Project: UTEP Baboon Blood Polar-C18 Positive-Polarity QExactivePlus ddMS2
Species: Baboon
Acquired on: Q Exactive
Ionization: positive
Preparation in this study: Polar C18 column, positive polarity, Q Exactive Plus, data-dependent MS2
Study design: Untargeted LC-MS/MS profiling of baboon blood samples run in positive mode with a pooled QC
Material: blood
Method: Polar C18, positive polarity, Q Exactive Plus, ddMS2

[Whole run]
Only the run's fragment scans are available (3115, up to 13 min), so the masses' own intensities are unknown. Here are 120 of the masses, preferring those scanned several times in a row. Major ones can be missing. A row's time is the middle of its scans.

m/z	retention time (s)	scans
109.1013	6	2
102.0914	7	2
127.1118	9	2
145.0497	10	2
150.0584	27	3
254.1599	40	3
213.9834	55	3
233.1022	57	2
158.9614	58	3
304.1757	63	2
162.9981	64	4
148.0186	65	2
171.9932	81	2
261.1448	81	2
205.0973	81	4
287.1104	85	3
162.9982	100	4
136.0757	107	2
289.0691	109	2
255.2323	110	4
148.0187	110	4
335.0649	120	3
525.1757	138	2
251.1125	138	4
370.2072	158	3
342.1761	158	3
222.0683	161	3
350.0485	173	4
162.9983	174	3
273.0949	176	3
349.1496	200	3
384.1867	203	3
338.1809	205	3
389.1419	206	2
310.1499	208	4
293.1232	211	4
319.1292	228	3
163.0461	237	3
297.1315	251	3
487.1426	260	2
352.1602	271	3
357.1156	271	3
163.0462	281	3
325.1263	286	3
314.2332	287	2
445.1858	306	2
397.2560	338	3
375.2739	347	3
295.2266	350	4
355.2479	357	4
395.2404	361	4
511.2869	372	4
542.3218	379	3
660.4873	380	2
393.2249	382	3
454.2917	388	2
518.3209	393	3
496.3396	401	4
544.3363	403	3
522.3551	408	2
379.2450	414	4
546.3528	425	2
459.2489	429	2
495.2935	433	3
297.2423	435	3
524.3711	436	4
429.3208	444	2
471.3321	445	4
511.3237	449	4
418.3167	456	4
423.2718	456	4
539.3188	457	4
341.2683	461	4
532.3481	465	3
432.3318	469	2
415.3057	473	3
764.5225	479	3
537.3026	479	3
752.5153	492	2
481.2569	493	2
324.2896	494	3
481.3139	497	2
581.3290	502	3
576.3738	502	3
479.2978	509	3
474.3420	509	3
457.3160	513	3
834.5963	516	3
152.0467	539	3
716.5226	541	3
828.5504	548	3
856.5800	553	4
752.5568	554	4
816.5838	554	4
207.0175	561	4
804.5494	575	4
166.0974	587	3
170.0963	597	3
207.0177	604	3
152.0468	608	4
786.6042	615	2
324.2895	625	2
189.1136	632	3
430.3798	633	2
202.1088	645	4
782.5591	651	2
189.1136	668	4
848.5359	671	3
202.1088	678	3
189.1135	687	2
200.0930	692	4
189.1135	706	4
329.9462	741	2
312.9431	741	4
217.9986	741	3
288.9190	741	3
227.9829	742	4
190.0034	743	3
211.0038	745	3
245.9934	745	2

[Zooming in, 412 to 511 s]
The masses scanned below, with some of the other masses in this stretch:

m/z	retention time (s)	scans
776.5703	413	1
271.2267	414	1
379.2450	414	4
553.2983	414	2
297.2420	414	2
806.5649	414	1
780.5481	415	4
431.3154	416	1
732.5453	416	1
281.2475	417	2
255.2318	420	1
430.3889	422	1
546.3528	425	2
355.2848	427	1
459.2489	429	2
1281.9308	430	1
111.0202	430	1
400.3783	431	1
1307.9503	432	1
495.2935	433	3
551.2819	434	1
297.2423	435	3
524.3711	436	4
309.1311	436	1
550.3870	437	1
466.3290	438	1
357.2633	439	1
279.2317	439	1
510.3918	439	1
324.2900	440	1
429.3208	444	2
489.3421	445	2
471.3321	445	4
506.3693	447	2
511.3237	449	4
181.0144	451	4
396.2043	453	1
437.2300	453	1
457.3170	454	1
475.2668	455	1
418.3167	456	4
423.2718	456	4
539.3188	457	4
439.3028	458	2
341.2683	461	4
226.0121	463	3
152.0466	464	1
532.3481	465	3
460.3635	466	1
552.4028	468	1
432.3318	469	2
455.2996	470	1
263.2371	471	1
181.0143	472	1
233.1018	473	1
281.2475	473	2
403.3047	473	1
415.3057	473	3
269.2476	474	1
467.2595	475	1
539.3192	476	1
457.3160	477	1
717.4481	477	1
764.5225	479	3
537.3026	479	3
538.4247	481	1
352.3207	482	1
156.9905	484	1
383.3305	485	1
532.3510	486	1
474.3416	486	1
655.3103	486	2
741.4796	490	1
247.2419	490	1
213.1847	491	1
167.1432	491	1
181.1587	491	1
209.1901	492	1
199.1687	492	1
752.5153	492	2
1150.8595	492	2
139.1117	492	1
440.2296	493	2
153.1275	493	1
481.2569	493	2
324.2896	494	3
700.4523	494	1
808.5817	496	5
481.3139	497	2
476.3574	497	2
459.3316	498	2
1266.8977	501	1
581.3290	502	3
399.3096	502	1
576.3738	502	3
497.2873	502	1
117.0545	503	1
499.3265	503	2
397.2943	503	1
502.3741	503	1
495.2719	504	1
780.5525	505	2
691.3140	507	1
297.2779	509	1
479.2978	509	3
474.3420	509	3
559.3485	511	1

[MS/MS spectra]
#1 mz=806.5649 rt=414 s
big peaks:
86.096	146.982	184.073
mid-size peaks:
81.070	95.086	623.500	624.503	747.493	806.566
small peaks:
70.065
C44H82NNaO8P+; most likely C44H82NO8P as [M+Na]+. No structure assigned. Confidence 0.82. Class: Glycerophospholipids.
Fragment ions:
- 806.566: C44H82NNaO8P+ (precursor)
- 747.493: C41H73NaO8P+ loss of C3H9N
- 146.982: C2H5NaO4P+
- 95.086: C7H11+
- 86.096: C5H12N+
- 81.070: C6H9+
- 70.065: C4H8N+

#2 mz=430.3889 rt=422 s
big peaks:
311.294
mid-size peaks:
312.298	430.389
Tentatively bis(2-hydroxyethyl)-methyl-(2-octadecanoyloxyethyl)azanium, CCCCCCCCCCCCCCCCCC(=O)OCC[N+](C)(CCO)CCO or a related isomer (C25H52NO4, [M]+). Confidence 0.62.
Fragment ions:
- 430.389: C25H52NO4+ (precursor)
- 311.294: C20H39O2+ loss of C5H13NO2

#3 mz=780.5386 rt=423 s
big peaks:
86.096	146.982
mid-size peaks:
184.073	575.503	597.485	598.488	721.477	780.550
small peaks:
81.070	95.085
By mass alone: 95.085 C7H11+, 86.096 C5H12N+, 81.070 C6H9+.

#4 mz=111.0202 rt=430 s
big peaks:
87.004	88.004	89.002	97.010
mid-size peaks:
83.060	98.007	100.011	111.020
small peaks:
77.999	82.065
Unassigned.

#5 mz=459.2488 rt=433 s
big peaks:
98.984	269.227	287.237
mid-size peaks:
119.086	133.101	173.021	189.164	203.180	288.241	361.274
A weak lead: LPA 20:4, C23H39O7P, [M+H]+. Confidence 0.64.
Fragment ions:
- 361.274: C23H37O3+ loss of H3PO4
- 287.237: C20H31O+ loss of C3H9O6P
- 269.227: C20H29+
- 203.180: C15H23+
- 189.164: C14H21+
- 173.021: C3H10O6P+
- 133.101: C10H13+
- 119.086: C9H11+
- 98.984: H4O4P+

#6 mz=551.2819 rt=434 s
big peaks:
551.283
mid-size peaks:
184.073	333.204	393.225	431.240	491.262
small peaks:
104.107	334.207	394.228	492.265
Mass differences fit C2H4O2 to 491.262. By mass alone: 104.107 C5H14NO+.

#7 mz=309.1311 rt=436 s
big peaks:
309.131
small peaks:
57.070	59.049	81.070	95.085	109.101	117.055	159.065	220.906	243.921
Tentative composition C12H17N6O4+. This spectrum alone may not be enough to confirm it. Confidence 0.60.
Candidates for C12H16N6O4 [M+H]+, with the chance of each:
- CNC(=O)C1OC(n2cnc3c(NC)ncnc32)C(O)C1O: 0.14
- something else: 0.86
Fragment ions:
- 309.131: C12H17N6O4+ (precursor)
- 159.065: C7H11O4+ loss of C5H6N6
- 117.055: C5H9O3+ loss of C7H8N6O
- 109.101: C8H13+
- 95.085: C7H11+
- 81.070: C6H9+
- 59.049: C3H7O+
- 57.070: C4H9+

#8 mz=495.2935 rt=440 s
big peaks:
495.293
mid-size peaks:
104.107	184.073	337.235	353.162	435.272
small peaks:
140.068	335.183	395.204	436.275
Mass differences fit C2H4O2 to 435.272. By mass alone: 104.107 C5H14NO+. Possible markers: 104.107 (choline).

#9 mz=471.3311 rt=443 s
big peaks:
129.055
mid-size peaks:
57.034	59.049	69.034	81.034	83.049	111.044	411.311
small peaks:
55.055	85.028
Tentative composition C26H47O7+. This ion alone may not settle the call. Confidence 0.87.
Fragment ions:
- 411.311: C24H43O5+ loss of C2H4O2
- 129.055: C6H9O3+
- 111.044: C6H7O2+
- 85.028: C4H5O2+
- 83.049: C5H7O+
- 81.034: C5H5O+
- 69.034: C4H5O+
- 59.049: C3H7O+
- 57.034: C3H5O+
- 55.055: C4H7+

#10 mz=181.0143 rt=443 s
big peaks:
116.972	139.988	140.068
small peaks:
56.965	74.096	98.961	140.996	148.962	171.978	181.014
Likely inorganic or metal-containing ion. Confidence 0.80.

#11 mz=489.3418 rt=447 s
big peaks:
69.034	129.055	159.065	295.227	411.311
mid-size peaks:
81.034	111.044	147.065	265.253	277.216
C26H49O8+; most likely C26H48O8 as [M+H]+. No structure assigned. Confidence 0.87. Class: Fatty Acyls.
Fragment ions:
- 411.311: C24H43O5+ loss of C2H6O3
- 295.227: C18H31O3+ loss of C8H18O5
- 265.253: C18H33O+
- 159.065: C7H11O4+
- 147.065: C6H11O4+
- 129.055: C6H9O3+
- 111.044: C6H7O2+
- 81.034: C5H5O+
- 69.034: C4H5O+

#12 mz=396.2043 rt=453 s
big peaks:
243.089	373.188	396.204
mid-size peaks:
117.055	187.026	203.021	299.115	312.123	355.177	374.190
By mass alone: 117.055 C5H9O3+.

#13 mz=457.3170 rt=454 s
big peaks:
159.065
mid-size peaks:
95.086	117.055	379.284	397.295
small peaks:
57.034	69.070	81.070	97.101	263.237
Tentative composition C25H45O7+.
Fragment ions:
- 397.295: C23H41O5+ loss of C2H4O2
- 379.284: C23H39O4+ loss of C2H6O3
- 263.237: C18H31O+ loss of C7H14O6
- 159.065: C7H11O4+
- 117.055: C5H9O3+
- 97.101: C7H13+
- 95.086: C7H11+
- 81.070: C6H9+
- 69.070: C5H9+
- 57.034: C3H5O+

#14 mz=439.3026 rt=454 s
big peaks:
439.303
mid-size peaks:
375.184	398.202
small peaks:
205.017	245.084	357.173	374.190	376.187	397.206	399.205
No confident match or formula.

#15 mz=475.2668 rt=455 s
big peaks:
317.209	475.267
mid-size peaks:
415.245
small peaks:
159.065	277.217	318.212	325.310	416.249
Tentative composition C25H40NaO7+. Confidence 0.87.
Fragment ions:
- 475.267: C25H40NaO7+ (precursor)
- 415.245: C23H36NaO5+ loss of C2H4O2
- 317.209: C18H30NaO3+ loss of C7H10O4
- 277.217: C18H29O2+ loss of C7H11NaO5
- 159.065: C7H11O4+

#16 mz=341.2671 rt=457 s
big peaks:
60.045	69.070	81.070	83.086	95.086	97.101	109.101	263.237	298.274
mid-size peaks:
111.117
Ion formula C20H37O4+; adduct and structure open. Confidence 1.00.
Fragment ions:
- 263.237: C18H31O+ loss of C2H6O3
- 111.117: C8H15+
- 109.101: C8H13+
- 97.101: C7H13+
- 95.086: C7H11+
- 83.086: C6H11+
- 81.070: C6H9+
- 69.070: C5H9+

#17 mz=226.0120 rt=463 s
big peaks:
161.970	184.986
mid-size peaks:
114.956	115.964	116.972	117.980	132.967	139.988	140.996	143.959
Likely inorganic or metal-containing ion. Confidence 0.80.

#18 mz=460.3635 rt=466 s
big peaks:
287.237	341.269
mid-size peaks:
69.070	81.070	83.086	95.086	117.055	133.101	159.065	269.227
Candidate ion formulas, none certain: C25H50NO6+, score 0.67. If C25H50NO6+: fragments: 341.269 C20H37O4+, 159.065 C7H11O4+, 133.101 C10H13+, 117.055 C5H9O3+, 95.086 C7H11+, 83.086 C6H11+, 81.070 C6H9+, 69.070 C5H9+.

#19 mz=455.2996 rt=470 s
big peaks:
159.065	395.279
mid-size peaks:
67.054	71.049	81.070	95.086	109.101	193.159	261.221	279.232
Tentative composition C25H43O7+.
Fragment ions:
- 395.279: C23H39O5+ loss of C2H4O2
- 279.232: C18H31O2+ loss of C7H12O5
- 261.221: C18H29O+ loss of C7H14O6
- 193.159: C13H21O+
- 159.065: C7H11O4+
- 109.101: C8H13+
- 95.086: C7H11+
- 81.070: C6H9+
- 71.049: C4H7O+
- 67.054: C5H7+

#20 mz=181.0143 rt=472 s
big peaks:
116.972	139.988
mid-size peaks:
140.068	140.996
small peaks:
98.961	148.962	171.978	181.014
Likely inorganic or metal-containing ion. Confidence 0.80.

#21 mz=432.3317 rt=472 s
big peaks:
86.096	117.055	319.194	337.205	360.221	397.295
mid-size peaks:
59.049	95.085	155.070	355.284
Ion formula C23H46NO6+; adduct and structure open. This ion alone may not settle the call. Confidence 0.92.
Fragment ions:
- 397.295: C23H41O5+ loss of H2O + NH3
- 355.284: C21H39O4+ loss of C2H7NO2
- 155.070: C8H11O3+
- 117.055: C5H9O3+
- 95.085: C7H11+
- 59.049: C3H7O+

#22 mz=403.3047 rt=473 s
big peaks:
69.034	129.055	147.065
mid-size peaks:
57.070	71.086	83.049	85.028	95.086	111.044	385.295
Tentatively Span 40, CCCCCCCCCCCCCCCC(=O)OCC(O)C1OCC(O)C1O or a related isomer (C22H42O6, [M+H]+). Confidence 0.65. Class: Fatty Acyls.
Fragment ions:
- 385.295: C22H41O5+ loss of H2O
- 147.065: C6H11O4+
- 129.055: C6H9O3+
- 111.044: C6H7O2+
- 95.086: C7H11+
- 85.028: C4H5O2+
- 83.049: C5H7O+
- 71.086: C5H11+
- 69.034: C4H5O+
- 57.070: C4H9+

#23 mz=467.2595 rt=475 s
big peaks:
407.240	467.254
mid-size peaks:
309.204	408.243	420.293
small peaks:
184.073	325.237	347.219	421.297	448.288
Unknown.

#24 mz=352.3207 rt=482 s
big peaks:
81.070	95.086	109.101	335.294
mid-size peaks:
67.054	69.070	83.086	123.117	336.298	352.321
A weak lead: FA 22:3, C22H38O2, [M+NH4]+. Confidence 0.54.
Fragment ions:
- 352.321: C22H42NO2+ (precursor)
- 335.294: C22H39O2+ loss of NH3
- 123.117: C9H15+
- 109.101: C8H13+
- 95.086: C7H11+
- 83.086: C6H11+
- 81.070: C6H9+
- 69.070: C5H9+
- 67.054: C5H7+

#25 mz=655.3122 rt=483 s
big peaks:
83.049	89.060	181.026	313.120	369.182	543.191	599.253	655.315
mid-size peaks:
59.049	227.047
Tentative composition C37H43N4O7+. This spectrum alone may not be enough to confirm it. Confidence 0.60.
Fragment ions:
- 655.315: C37H43N4O7+ (precursor)
- 369.182: C21H25N2O4+
- 313.120: C20H15N3O+•
- 83.049: C5H7O+
- 59.049: C3H7O+

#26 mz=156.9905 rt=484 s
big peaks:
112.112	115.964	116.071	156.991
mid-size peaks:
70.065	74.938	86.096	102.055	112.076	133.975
Not annotated.

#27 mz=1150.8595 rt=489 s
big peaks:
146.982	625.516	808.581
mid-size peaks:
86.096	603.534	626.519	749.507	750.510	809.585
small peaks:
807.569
By mass alone: 86.096 C5H12N+.

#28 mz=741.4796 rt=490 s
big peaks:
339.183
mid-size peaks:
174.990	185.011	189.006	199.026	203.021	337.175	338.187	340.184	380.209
Tentative composition C37H71N2NaO9P+. This ion alone may not settle the call. Confidence 0.77.
Fragment ions:
- 174.990: C4H4N2O4P+

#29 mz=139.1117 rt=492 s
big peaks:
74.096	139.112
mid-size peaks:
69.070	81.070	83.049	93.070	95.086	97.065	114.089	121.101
Ion formula C9H15O+; adduct and structure open.

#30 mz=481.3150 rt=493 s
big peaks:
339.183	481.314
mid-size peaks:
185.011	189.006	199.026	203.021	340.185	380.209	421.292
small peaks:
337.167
Tentative composition C25H46NaO7+. A better scan would help confirm this. Much of the strong signal is not assigned to this ion.

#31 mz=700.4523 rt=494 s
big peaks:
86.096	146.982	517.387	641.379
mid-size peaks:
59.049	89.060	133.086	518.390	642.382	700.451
Probably PC 27:1;O, C35H68NO9P, as [M+Na]+. Confidence 0.70.
Fragment ions:
- 700.451: C35H68NNaO9P+ (precursor)
- 641.379: C32H59NaO9P+ loss of C3H9N
- 517.387: C30H54NaO5+ loss of C5H14NO4P
- 146.982: C2H5NaO4P+
- 86.096: C5H12N+
- 59.049: C3H7O+

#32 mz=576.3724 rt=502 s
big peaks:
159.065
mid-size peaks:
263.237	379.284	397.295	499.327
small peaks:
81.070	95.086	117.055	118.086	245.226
Tentatively 2,3-diacetyloxypropyl 9,10-diacetyloxyoctadecanoate, CCCCCCCCC(OC(C)=O)C(CCCCCCCC(=O)OCC(COC(C)=O)OC(C)=O)OC(C)=O or a related isomer (C29H50O10, [M+NH4]+). Confidence 0.50.
Candidates for C29H50O10 [M+NH4]+, with the chance of each:
- 2,3-diacetyloxypropyl 9,10-diacetyloxyoctadecanoate, CCCCCCCCC(OC(C)=O)C(CCCCCCCC(=O)OCC(COC(C)=O)OC(C)=O)OC(C)=O: 0.11
- 1,3-diacetyloxypropan-2-yl 9,10-diacetyloxyoctadecanoate, CCCCCCCCC(OC(C)=O)C(CCCCCCCC(=O)OC(COC(C)=O)COC(C)=O)OC(C)=O: 0.03
- something else: 0.86
Fragment ions:
- 499.327: C27H47O8+ loss of C2H7NO2
- 397.295: C23H41O5+ loss of C6H13NO5
- 379.284: C23H39O4+ loss of C6H15NO6
- 263.237: C18H31O+
- 245.226: C18H29+
- 159.065: C7H11O4+
- 117.055: C5H9O3+
- 95.086: C7H11+
- 81.070: C6H9+

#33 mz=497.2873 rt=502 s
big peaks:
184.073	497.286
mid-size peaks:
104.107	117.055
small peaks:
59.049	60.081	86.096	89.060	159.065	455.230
By mass alone: 117.055 C5H9O3+, 104.107 C5H14NO+, 89.060 C4H9O2+, 86.096 C5H12N+, 60.081 C3H10N+, 59.049 C3H7O+. Possible markers: 104.107 (choline).

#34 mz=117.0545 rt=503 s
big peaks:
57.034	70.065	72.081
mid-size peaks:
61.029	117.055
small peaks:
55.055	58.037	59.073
Mass differences fit C2H4O2 to 57.034. By mass alone: 61.029 C2H5O2+, 57.034 C3H5O+.

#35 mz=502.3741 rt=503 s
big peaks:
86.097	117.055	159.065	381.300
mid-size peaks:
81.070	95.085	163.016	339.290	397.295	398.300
Tentative composition C27H52NO7+. Confidence 0.69.
Fragment ions:
- 397.295: C23H41O5+ loss of C4H11NO2
- 381.300: C23H41O4+ loss of C4H11NO3
- 339.290: C21H39O3+ loss of C6H13NO4
- 159.065: C7H11O4+
- 117.055: C5H9O3+
- 95.085: C7H11+
- 81.070: C6H9+

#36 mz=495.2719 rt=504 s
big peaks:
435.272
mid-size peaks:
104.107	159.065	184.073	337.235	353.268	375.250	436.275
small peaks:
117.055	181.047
Tentative composition C25H44KO7+. This ion alone may not settle the call.

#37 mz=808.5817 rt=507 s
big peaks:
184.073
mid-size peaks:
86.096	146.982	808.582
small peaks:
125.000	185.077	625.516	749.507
Tentative composition C44H84NNaO8P+. Confidence 0.52.
Fragment ions:
- 808.582: C44H84NNaO8P+ (precursor)
- 749.507: C41H75NaO8P+ loss of C3H9N
- 146.982: C2H5NaO4P+
- 86.096: C5H12N+

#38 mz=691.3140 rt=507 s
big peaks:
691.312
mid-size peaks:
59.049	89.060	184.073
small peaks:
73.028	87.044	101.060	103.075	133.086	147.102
By mass alone: 147.102 C7H15O3+, 133.086 C6H13O3+, 103.075 C5H11O2+, 101.060 C5H9O2+, 89.060 C4H9O2+, 87.044 C4H7O2+, 73.028 C3H5O2+, 59.049 C3H7O+. Possible markers: 133.086 (polyethylene glycol unit), 89.060 (polyethylene glycol unit).

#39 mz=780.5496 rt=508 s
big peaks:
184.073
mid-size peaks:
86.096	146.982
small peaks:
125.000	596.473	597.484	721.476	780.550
Probably PC 36:5, C44H78NO8P, as [M+H]+. Confidence 0.81.
Fragment ions:
- 780.550: C44H79NO8P+ (precursor)
- 597.484: C32H70O7P+ loss of C12H9NO
- 184.073: C5H15NO4P+
- 125.000: C2H6O4P+
- 86.096: C5H12N+

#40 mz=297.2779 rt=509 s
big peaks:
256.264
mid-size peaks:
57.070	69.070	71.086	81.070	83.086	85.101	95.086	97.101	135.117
C19H37O2+; most likely C19H36O2 as [M+H]+. No structure assigned. Confidence 0.78.
Fragment ions:
- 135.117: C10H15+
- 97.101: C7H13+
- 95.086: C7H11+
- 85.101: C6H13+
- 83.086: C6H11+
- 81.070: C6H9+
- 71.086: C5H11+
- 69.070: C5H9+
- 57.070: C4H9+

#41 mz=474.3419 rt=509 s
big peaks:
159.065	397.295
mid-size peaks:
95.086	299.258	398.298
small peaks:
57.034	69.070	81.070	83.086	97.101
Tentative composition C25H48NO7+.
Fragment ions:
- 397.295: C23H41O5+ loss of C2H7NO2
- 299.258: C18H35O3+ loss of C7H13NO4
- 159.065: C7H11O4+
- 97.101: C7H13+
- 95.086: C7H11+
- 83.086: C6H11+
- 81.070: C6H9+
- 69.070: C5H9+
- 57.034: C3H5O+

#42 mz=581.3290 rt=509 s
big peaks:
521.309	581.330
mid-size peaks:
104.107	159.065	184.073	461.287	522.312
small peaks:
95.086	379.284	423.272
Elutes with scan 32, and together they fit one molecule, C29H50O10, as [M+NH4]+ there and [M+Na]+ here. From this scan alone: Mass differences fit C2H4O2 to 521.309. By mass alone: 159.065 C7H11O4+, 104.107 C5H14NO+, 95.086 C7H11+. Possible markers: 104.107 (choline).

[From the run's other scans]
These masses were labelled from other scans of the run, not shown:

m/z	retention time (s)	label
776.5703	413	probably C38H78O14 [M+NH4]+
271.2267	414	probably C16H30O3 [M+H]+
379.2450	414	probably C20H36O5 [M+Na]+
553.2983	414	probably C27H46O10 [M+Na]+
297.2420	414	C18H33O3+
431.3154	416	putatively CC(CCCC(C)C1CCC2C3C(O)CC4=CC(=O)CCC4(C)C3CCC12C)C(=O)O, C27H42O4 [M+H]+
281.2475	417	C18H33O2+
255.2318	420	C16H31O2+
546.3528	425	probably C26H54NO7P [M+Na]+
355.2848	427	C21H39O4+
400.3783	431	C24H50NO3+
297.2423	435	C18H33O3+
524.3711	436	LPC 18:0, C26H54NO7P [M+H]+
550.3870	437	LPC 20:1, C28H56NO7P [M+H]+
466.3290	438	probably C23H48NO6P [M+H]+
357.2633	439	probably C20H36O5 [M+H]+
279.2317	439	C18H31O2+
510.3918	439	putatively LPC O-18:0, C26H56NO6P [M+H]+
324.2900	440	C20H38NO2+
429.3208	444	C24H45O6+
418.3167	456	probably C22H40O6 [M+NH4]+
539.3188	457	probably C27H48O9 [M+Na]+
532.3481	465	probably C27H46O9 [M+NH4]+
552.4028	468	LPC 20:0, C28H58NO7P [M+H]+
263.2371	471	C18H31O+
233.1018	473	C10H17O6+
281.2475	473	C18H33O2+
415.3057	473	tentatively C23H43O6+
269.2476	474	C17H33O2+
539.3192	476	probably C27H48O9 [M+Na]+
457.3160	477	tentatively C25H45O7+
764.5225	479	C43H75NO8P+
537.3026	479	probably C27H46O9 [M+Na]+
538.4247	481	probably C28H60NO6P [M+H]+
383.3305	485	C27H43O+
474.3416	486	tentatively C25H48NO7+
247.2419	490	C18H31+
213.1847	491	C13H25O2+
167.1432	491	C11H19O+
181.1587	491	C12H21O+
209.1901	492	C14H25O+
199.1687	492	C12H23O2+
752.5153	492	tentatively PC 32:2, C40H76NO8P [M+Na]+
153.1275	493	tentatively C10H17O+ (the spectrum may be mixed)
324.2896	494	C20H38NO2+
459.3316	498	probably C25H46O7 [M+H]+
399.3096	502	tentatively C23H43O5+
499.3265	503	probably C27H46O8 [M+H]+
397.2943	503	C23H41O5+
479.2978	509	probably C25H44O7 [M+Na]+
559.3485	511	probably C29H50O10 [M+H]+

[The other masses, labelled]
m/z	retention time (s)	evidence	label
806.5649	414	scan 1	probably C44H82NO8P [M+Na]+
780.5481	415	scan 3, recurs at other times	not assigned (perhaps background, or a peak's tail)
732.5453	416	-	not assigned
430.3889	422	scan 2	tentatively bis(2-hydroxyethyl)-methyl-(2-octadecanoyloxyethyl)azanium or an isomer, C25H52NO4 [M]+, usually a lab contaminant
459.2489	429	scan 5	tentatively LPA 20:4, C23H39O7P [M+H]+
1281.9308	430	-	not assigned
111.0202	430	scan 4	not assigned
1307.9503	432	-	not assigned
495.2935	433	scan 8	not assigned
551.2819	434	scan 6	not assigned
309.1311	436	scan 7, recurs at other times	tentatively C12H17N6O4+ (perhaps background, or a peak's tail)
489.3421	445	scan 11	probably C26H48O8 [M+H]+
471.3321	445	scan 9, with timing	probably [M+H-H2O]+ of the molecule that gives 489.3421 (C26H48O8)
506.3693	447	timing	probably [M+NH4]+ of the molecule that gives 489.3421 (C26H48O8)
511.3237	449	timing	probably [M+Na]+ of the molecule that gives 489.3421 (C26H48O8)
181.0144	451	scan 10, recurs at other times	probably an inorganic or metal-containing ion (perhaps background, or a peak's tail)
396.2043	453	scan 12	not assigned
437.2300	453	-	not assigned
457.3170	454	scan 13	tentatively C25H45O7+
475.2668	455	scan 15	tentatively C25H40NaO7+
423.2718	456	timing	probably [M+Na]+ of the molecule that gives 418.3167 (C22H40O6)
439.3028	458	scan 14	not assigned
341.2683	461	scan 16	C20H37O4+
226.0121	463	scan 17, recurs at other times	probably an inorganic or metal-containing ion (perhaps background, or a peak's tail)
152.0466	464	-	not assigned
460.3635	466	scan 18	not assigned
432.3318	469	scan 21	probably C23H46NO6+
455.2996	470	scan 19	tentatively C25H43O7+
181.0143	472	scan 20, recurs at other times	probably an inorganic or metal-containing ion (perhaps background, or a peak's tail)
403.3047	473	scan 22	tentatively Span 40 or an isomer, C22H42O6 [M+H]+, usually a lab contaminant
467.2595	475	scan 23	not assigned
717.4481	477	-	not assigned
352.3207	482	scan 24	tentatively FA 22:3, C22H38O2 [M+NH4]+
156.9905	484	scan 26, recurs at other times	not assigned (perhaps background, or a peak's tail)
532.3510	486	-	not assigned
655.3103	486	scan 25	tentatively C37H43N4O7+
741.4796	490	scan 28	tentatively C37H71N2NaO9P+
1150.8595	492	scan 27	not assigned
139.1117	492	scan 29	probably C9H15O+
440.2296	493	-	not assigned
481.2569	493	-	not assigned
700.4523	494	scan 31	likely PC 27:1;O, C35H68NO9P [M+Na]+
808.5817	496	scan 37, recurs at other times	tentatively C44H84NNaO8P+ (perhaps background, or a peak's tail)
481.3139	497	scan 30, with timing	probably [M+Na]+ of the molecule that gives 459.3316 (C25H46O7)
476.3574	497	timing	probably [M+NH4]+ of the molecule that gives 459.3316 (C25H46O7)
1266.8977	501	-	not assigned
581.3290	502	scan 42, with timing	probably [M+Na]+ of the molecule that gives 576.3738 (C29H50O10)
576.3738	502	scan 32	tentatively 2,3-diacetyloxypropyl 9,10-diacetyloxyoctadecanoate or an isomer, C29H50O10 [M+NH4]+
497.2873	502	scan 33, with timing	probably [M+K]+ of the molecule that gives 459.3316 (C25H46O7)
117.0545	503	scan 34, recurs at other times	not assigned (perhaps background, or a peak's tail)
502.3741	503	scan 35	tentatively C27H52NO7+
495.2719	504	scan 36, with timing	probably [M+K]+ of the molecule that gives 479.2978 (C25H44O7)
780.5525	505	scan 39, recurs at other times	likely PC 36:5, C44H78NO8P [M+H]+ (perhaps background, or a peak's tail)
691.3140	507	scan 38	not assigned
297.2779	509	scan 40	probably C19H36O2 [M+H]+
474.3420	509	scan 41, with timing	probably [M+NH4]+ of the molecule that gives 479.2978 (C25H44O7)

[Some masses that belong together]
- At 445 s, 4 masses probably come from one molecule, C26H48O8: 489.3421 [M+H]+, 511.3237 [M+Na]+, 506.3693 [M+NH4]+ and 471.3321 [M+H-H2O]+.
- At 456 s, 2 masses probably come from one molecule, C22H40O6: 418.3167 [M+NH4]+ and 423.2718 [M+Na]+.
- At 498 s, 4 masses probably come from one molecule, C25H46O7: 459.3316 [M+H]+, 481.3139 [M+Na]+, 476.3574 [M+NH4]+ and 497.2873 [M+K]+.
- At 502 s, 2 masses probably come from one molecule, tentatively 2,3-diacetyloxypropyl 9,10-diacetyloxyoctadecanoate or an isomer (C29H50O10): 576.3738 [M+NH4]+ and 581.3290 [M+Na]+.
- At 509 s, 3 masses probably come from one molecule, C25H44O7: 479.2978 [M+Na]+, 474.3420 [M+NH4]+ and 495.2719 [M+K]+.